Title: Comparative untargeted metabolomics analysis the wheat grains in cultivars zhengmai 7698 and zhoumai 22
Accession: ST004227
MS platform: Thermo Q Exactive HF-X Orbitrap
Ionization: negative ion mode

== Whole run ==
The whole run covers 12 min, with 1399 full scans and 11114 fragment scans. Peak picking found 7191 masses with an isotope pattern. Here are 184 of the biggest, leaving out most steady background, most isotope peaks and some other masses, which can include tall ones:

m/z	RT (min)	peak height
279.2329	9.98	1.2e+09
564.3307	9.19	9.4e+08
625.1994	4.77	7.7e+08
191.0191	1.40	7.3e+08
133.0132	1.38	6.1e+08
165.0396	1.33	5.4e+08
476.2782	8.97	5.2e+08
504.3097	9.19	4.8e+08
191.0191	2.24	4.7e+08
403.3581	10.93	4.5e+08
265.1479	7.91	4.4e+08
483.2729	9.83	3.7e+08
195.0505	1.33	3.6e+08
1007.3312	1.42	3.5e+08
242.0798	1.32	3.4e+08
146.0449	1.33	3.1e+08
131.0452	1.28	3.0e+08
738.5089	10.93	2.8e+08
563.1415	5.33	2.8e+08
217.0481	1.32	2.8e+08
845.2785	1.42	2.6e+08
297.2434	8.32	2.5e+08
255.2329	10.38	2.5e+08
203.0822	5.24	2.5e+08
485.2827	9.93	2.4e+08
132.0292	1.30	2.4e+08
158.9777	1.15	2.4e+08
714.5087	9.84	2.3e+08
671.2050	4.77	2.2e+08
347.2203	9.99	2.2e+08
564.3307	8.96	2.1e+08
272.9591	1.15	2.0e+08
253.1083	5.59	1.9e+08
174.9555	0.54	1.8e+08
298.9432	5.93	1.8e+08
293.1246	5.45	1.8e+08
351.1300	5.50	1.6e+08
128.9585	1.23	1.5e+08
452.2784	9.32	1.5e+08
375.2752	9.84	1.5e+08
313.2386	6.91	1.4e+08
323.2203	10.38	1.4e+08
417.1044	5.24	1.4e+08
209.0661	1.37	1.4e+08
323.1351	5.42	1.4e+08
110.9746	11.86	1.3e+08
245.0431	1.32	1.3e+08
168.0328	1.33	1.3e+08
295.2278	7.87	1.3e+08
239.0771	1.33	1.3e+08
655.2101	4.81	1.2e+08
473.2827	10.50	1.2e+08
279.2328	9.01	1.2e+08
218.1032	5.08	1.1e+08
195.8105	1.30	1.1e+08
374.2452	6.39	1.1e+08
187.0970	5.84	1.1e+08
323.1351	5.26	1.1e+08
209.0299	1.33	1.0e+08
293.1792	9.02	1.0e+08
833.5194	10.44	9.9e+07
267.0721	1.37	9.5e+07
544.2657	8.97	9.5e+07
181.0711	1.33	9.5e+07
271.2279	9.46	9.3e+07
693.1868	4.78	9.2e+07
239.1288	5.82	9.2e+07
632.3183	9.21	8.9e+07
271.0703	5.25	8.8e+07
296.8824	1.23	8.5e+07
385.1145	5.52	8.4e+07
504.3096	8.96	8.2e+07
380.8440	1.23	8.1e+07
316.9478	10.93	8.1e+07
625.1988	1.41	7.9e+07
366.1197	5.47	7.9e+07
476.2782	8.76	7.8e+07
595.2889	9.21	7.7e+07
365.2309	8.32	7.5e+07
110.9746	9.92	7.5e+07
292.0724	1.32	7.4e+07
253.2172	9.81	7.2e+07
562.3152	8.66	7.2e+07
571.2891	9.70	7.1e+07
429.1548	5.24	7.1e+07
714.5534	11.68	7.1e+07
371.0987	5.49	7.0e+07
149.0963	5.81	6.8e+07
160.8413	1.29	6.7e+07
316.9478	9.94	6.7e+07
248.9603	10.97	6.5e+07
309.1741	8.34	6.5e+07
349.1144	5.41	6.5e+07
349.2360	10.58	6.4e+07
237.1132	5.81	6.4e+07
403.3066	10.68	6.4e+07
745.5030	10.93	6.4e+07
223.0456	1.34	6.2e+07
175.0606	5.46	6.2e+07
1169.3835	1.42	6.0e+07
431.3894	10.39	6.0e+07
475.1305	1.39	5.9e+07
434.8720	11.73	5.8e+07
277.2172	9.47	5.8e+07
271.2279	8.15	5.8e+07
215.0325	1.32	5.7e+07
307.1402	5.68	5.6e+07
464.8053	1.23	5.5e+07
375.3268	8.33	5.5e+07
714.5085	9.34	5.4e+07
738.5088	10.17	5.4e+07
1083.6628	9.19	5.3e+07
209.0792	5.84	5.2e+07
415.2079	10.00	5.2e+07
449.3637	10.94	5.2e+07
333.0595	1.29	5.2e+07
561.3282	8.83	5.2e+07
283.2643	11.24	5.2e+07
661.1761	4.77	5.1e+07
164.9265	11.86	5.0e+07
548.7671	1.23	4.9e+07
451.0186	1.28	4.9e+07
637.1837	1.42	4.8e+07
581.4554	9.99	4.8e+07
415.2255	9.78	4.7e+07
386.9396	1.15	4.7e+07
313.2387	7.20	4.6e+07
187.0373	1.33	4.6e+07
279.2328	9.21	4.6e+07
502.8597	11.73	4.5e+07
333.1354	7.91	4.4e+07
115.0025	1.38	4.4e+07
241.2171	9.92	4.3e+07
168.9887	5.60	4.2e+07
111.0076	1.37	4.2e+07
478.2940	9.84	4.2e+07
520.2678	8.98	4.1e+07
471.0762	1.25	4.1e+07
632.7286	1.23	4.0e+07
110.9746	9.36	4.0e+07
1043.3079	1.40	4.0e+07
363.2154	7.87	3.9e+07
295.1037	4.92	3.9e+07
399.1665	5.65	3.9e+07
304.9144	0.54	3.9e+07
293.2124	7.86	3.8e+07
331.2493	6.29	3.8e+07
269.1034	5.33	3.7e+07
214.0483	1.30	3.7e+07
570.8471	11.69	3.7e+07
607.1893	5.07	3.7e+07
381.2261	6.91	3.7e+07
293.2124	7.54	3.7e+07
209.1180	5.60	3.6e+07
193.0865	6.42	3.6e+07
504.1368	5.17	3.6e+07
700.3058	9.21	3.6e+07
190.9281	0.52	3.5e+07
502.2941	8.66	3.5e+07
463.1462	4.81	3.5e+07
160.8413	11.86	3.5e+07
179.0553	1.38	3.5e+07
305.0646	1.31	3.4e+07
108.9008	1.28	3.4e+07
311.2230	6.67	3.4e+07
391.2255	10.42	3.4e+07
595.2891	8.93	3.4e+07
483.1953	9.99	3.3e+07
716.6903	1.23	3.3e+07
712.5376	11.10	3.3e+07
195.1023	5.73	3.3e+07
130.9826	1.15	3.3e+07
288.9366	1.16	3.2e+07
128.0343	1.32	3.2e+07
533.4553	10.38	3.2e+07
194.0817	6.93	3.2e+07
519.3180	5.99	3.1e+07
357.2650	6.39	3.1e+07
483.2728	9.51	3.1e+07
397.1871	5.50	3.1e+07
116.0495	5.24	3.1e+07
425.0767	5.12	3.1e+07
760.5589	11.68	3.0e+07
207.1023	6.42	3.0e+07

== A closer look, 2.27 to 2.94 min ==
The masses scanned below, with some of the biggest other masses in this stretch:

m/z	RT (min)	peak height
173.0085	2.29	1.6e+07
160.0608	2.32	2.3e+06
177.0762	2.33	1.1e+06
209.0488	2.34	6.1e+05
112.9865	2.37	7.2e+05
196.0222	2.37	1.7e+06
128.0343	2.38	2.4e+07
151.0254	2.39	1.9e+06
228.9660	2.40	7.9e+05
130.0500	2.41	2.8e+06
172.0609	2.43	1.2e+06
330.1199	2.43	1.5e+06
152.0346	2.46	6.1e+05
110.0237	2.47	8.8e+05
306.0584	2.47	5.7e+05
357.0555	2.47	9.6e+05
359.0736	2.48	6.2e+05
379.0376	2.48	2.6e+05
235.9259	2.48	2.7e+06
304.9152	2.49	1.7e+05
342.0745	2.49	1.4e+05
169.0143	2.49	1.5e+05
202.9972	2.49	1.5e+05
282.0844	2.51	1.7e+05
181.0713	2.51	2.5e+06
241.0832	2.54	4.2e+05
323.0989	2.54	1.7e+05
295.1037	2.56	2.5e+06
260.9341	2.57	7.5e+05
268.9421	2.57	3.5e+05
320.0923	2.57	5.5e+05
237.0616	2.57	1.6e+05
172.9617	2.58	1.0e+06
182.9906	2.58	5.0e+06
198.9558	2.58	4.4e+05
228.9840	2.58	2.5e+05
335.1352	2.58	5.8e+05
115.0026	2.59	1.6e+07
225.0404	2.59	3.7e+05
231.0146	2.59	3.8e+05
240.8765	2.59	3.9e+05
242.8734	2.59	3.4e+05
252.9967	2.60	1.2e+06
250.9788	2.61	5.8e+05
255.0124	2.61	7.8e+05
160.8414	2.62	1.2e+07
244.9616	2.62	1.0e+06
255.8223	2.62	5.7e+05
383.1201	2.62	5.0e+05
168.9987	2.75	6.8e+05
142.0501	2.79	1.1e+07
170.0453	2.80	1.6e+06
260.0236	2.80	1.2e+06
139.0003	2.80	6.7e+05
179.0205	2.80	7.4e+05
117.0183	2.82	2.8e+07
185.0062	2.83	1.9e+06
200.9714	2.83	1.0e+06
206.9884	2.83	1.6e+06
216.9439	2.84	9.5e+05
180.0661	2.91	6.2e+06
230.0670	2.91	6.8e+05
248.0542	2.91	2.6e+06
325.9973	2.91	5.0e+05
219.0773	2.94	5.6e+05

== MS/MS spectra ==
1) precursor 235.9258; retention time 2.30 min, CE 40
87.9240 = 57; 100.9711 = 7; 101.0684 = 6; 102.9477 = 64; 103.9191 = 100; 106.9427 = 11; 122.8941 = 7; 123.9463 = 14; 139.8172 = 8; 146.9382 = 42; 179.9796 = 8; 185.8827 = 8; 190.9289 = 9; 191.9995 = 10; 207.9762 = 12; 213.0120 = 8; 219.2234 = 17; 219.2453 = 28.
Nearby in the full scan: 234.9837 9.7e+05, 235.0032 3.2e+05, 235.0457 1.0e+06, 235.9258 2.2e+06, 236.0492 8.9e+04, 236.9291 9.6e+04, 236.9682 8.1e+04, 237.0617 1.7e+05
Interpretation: Reads as inorganic or metal-containing ion.

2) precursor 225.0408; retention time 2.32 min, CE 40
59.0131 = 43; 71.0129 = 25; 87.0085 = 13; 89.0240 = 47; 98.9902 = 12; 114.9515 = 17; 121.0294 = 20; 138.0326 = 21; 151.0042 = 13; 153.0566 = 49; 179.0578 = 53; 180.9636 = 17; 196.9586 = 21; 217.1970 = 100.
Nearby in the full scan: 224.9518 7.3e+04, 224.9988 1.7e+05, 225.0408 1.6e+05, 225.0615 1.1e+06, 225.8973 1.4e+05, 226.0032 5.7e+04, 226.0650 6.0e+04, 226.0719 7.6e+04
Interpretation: The ion is C10H9O6-. The spectrum may be mixed.

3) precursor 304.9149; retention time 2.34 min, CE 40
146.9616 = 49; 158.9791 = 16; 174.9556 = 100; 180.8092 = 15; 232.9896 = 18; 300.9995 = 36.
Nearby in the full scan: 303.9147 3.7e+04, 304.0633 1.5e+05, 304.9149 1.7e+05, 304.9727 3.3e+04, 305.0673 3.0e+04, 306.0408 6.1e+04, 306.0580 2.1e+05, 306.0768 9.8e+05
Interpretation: Reads as inorganic or metal-containing ion. This scan alone may not settle the call.

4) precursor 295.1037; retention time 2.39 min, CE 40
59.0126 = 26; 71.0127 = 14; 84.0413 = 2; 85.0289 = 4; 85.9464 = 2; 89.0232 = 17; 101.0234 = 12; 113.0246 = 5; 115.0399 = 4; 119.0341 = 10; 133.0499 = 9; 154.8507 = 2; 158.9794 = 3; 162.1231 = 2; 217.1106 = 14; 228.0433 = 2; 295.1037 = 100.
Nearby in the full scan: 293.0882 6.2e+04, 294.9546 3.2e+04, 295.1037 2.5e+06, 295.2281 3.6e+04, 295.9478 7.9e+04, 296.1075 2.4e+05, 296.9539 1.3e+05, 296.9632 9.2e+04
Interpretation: Neutral losses: C6H10O5 to 133.0499, C6H12O6 to 115.0399. Formula: undetermined. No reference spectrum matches.

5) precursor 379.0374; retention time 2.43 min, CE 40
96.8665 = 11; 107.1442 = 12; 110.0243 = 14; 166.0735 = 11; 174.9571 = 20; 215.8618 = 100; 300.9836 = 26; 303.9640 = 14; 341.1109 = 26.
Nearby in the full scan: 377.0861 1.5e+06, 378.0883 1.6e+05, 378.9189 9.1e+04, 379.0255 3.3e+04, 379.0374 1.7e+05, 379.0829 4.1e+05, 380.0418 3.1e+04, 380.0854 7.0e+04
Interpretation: Reads as inorganic or metal-containing ion. The spectrum may be mixed.

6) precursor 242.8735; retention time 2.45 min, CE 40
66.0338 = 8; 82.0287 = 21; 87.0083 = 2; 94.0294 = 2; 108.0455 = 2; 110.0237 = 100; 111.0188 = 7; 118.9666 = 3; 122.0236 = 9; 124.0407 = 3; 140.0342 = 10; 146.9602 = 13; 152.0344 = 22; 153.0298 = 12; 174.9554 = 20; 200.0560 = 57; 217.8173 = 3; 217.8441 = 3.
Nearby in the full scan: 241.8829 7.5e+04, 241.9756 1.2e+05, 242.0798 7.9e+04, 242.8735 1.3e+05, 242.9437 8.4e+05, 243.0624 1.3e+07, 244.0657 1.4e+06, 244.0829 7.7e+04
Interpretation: Formula: undetermined. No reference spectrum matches. The spectrum may be mixed.

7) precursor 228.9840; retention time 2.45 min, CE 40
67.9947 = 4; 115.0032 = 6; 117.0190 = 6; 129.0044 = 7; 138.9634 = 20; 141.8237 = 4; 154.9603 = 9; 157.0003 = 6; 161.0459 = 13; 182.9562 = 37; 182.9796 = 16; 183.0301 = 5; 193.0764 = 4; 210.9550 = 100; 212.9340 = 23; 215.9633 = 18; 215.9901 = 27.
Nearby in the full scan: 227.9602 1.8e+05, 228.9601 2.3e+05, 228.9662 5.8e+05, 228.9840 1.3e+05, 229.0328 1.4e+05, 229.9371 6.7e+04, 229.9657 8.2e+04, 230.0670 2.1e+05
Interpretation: Formula: undetermined. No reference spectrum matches. The spectrum may be mixed.

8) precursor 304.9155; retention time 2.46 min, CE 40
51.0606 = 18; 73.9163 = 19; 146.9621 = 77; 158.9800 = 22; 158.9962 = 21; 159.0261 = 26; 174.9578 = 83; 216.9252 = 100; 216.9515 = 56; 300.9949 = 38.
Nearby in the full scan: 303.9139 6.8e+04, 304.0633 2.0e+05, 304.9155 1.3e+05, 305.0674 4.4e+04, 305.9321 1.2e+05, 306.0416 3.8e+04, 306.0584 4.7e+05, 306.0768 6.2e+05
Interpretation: Reads as inorganic or metal-containing ion.

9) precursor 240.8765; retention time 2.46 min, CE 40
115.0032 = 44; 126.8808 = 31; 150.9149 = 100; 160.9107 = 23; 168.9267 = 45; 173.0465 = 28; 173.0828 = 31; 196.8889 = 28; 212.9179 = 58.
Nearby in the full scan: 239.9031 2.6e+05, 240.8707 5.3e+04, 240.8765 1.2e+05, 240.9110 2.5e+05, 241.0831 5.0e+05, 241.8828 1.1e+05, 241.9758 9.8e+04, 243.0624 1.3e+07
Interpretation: Reads as inorganic or metal-containing ion. The spectrum may be mixed.

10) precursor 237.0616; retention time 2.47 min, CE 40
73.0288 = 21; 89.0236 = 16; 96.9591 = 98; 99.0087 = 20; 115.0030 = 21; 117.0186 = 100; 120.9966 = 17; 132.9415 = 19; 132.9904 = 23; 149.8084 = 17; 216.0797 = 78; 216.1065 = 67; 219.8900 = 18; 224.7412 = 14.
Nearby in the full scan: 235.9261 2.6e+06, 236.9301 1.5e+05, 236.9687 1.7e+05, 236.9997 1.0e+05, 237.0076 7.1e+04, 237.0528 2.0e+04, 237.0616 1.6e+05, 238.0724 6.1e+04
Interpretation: The ion is C8H13O8-. Much of the strong signal is not assigned to this ion. The spectrum may be mixed.

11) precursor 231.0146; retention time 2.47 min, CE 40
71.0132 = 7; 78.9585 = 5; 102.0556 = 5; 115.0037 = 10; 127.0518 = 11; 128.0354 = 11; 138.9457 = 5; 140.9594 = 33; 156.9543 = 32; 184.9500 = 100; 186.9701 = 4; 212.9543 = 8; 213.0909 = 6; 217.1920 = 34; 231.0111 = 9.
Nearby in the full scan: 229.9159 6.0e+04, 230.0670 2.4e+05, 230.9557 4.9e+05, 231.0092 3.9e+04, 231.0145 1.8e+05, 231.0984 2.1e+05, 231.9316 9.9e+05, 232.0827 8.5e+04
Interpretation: Formula: undetermined. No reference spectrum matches. The spectrum may be mixed.

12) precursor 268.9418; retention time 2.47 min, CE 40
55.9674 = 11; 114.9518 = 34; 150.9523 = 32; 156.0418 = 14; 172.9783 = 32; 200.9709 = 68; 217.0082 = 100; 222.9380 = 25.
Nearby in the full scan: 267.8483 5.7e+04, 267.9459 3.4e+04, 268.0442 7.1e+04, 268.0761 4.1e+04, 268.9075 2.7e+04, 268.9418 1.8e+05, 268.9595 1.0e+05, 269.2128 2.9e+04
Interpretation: Reads as inorganic or metal-containing ion.

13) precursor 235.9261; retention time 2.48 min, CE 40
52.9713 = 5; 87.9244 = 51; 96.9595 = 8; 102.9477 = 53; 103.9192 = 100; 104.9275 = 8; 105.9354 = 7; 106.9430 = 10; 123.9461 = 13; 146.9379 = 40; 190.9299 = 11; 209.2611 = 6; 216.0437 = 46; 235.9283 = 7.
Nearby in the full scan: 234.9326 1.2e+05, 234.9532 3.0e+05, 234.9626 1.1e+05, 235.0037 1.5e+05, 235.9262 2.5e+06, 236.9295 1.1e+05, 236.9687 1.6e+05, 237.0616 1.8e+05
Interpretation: Reads as inorganic or metal-containing ion.

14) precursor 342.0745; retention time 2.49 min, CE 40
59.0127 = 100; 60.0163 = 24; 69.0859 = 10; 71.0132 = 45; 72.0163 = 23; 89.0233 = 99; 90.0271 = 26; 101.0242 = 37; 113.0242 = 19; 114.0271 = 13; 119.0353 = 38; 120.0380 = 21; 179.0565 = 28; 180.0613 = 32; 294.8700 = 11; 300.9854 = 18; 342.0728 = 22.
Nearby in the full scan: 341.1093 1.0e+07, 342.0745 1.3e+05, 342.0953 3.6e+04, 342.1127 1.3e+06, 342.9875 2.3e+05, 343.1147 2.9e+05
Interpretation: Formula: undetermined. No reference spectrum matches. The spectrum may be mixed.

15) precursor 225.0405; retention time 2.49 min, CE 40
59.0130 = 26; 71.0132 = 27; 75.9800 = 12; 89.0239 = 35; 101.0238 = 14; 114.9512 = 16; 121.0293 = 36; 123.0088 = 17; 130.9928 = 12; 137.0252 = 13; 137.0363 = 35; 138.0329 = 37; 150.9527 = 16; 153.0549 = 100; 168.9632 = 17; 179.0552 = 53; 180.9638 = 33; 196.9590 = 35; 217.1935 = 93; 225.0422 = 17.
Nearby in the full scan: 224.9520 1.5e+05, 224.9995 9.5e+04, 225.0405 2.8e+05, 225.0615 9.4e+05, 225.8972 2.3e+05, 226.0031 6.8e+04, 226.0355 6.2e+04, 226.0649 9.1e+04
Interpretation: The ion is C10H9O6-. The spectrum may be mixed.

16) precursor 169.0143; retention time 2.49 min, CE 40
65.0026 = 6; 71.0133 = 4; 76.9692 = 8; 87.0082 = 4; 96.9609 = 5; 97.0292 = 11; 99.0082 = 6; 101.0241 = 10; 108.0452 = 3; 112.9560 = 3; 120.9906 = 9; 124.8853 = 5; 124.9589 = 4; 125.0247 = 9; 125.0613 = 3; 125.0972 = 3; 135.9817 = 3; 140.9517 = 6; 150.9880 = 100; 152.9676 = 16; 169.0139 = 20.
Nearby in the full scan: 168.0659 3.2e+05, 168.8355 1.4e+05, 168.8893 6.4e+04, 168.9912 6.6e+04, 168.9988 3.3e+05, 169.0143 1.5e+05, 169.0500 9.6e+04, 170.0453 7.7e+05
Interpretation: Formula: undetermined. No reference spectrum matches. The spectrum may be mixed.

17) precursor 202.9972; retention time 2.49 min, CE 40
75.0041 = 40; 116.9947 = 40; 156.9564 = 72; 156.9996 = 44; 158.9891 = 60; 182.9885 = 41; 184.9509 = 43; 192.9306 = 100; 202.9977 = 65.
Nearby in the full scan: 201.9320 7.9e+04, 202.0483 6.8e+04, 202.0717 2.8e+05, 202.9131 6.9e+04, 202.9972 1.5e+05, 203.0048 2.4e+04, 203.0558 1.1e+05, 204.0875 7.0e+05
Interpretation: Reads as inorganic or metal-containing ion. This scan alone may not settle the call. The spectrum may be mixed.

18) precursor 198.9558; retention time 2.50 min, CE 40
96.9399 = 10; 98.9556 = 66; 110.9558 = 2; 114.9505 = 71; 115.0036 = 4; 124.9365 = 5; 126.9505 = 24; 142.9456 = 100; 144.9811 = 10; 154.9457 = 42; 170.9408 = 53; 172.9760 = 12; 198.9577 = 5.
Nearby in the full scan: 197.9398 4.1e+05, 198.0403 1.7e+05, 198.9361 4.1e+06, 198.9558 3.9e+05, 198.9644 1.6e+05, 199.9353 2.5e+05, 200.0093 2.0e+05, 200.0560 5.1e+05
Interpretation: Reads as inorganic or metal-containing ion. The spectrum may be mixed.

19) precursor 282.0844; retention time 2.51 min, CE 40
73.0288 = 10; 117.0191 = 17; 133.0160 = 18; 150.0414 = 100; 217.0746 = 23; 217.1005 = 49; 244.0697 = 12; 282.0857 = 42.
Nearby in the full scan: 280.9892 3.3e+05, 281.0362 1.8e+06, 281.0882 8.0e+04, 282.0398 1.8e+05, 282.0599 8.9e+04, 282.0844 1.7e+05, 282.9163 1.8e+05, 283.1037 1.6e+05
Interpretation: Best ion formula, uncertain: C10H12N5O5-. The spectrum may be mixed.
Peak assignments:
73.0288: C3H5O2-
150.0414: C5H4N5O-

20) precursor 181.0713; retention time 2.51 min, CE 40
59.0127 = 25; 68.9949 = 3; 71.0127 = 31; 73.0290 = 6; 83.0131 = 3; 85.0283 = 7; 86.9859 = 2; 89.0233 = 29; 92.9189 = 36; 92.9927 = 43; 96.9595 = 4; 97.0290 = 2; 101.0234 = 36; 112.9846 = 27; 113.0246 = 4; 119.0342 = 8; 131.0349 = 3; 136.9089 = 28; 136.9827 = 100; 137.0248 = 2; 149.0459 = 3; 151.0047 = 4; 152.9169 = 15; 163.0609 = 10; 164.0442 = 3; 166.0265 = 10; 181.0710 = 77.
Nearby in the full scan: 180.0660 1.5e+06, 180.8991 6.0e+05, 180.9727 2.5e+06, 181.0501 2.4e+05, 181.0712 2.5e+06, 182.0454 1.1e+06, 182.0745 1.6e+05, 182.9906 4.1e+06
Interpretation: The ion is C6H13O6-. Much of the strong signal is not assigned to this ion. The spectrum may be mixed.

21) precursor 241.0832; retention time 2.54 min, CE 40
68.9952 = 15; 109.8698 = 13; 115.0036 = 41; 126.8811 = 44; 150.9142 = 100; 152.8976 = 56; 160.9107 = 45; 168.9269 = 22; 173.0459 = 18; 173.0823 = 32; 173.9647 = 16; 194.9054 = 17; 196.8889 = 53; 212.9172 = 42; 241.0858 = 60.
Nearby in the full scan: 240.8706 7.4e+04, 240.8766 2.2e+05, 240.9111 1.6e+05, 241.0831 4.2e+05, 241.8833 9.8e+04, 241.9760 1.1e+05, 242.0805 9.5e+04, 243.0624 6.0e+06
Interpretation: Reads as inorganic or metal-containing ion. This scan alone may not settle the call. The spectrum may be mixed.

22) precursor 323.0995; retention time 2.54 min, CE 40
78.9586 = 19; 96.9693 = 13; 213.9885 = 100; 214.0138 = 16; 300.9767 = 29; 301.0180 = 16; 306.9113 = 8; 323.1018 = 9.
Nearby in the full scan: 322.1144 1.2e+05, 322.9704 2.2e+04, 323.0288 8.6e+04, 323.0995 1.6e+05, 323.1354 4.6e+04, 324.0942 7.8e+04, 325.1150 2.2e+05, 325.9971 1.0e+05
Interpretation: Best ion formula, uncertain: C12H19O10-. This scan alone may not settle the call. Much of the strong signal is not assigned to this ion.

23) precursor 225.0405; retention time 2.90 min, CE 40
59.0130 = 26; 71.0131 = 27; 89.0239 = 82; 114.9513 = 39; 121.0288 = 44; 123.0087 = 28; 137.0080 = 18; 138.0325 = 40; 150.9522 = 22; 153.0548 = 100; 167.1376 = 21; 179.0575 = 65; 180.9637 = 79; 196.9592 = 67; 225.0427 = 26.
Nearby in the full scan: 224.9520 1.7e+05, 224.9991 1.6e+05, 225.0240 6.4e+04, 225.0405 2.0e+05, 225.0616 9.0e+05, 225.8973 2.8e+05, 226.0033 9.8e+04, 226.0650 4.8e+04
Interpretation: Best ion formula, uncertain: C10H9O6-. Another ion of the same compound would help confirm this. The spectrum may be mixed.

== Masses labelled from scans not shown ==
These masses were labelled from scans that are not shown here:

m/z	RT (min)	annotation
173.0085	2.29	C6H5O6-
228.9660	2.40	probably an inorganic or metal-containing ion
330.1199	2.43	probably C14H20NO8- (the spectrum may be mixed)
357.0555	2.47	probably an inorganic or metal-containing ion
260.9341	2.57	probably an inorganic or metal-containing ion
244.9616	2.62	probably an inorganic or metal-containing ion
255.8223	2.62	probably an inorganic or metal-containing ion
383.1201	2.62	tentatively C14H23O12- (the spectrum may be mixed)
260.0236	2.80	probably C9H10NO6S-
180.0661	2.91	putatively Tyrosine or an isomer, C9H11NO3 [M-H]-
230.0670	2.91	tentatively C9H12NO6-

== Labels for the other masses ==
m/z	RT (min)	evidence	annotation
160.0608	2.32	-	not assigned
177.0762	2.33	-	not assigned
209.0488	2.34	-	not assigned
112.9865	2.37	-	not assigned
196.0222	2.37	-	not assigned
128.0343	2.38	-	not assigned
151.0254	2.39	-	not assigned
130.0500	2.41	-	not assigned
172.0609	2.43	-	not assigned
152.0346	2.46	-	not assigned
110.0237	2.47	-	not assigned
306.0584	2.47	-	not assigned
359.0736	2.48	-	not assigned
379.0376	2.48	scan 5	probably an inorganic or metal-containing ion
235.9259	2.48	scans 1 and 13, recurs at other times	probably an inorganic or metal-containing ion (perhaps background, or a peak's tail)
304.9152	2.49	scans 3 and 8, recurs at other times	probably an inorganic or metal-containing ion (perhaps background, or a peak's tail)
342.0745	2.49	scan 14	not assigned
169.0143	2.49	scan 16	not assigned
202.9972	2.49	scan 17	probably an inorganic or metal-containing ion
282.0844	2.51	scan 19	tentatively C10H12N5O5- (the spectrum may be mixed)
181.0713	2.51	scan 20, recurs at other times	probably C6H13O6- (the spectrum may be mixed) (perhaps background, or a peak's tail)
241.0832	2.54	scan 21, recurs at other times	probably an inorganic or metal-containing ion (perhaps background, or a peak's tail)
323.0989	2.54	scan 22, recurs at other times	tentatively C12H19O10- (the spectrum may be mixed) (perhaps background, or a peak's tail)
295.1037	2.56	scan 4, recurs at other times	not assigned (perhaps background, or a peak's tail)
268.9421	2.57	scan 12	probably an inorganic or metal-containing ion
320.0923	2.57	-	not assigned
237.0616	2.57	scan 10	probably C8H13O8- (the spectrum may be mixed)
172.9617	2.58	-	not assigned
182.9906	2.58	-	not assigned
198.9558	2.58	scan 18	probably an inorganic or metal-containing ion
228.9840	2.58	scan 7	not assigned
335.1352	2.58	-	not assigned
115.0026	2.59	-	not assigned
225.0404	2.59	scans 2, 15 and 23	probably C10H9O6- (the spectrum may be mixed)
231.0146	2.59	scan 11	not assigned
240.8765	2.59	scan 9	probably an inorganic or metal-containing ion
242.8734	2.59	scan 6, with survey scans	probably an isotope peak of 240.8765
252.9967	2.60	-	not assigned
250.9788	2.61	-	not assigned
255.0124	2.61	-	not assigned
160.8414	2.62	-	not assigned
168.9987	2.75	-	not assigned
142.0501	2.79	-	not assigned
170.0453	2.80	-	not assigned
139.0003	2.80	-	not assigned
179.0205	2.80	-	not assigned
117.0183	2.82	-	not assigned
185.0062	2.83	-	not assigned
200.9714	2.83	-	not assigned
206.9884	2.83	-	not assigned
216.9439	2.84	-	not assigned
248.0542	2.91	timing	probably [M-H+HCOONa]- of the molecule that gives 180.0661 (putatively Tyrosine or an isomer)
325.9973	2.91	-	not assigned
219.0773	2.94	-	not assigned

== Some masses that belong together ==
- At 2.91 min, 2 masses probably come from one molecule, putatively Tyrosine or an isomer (C9H11NO3): 180.0661 [M-H]- and 248.0542 [M-H+HCOONa]-.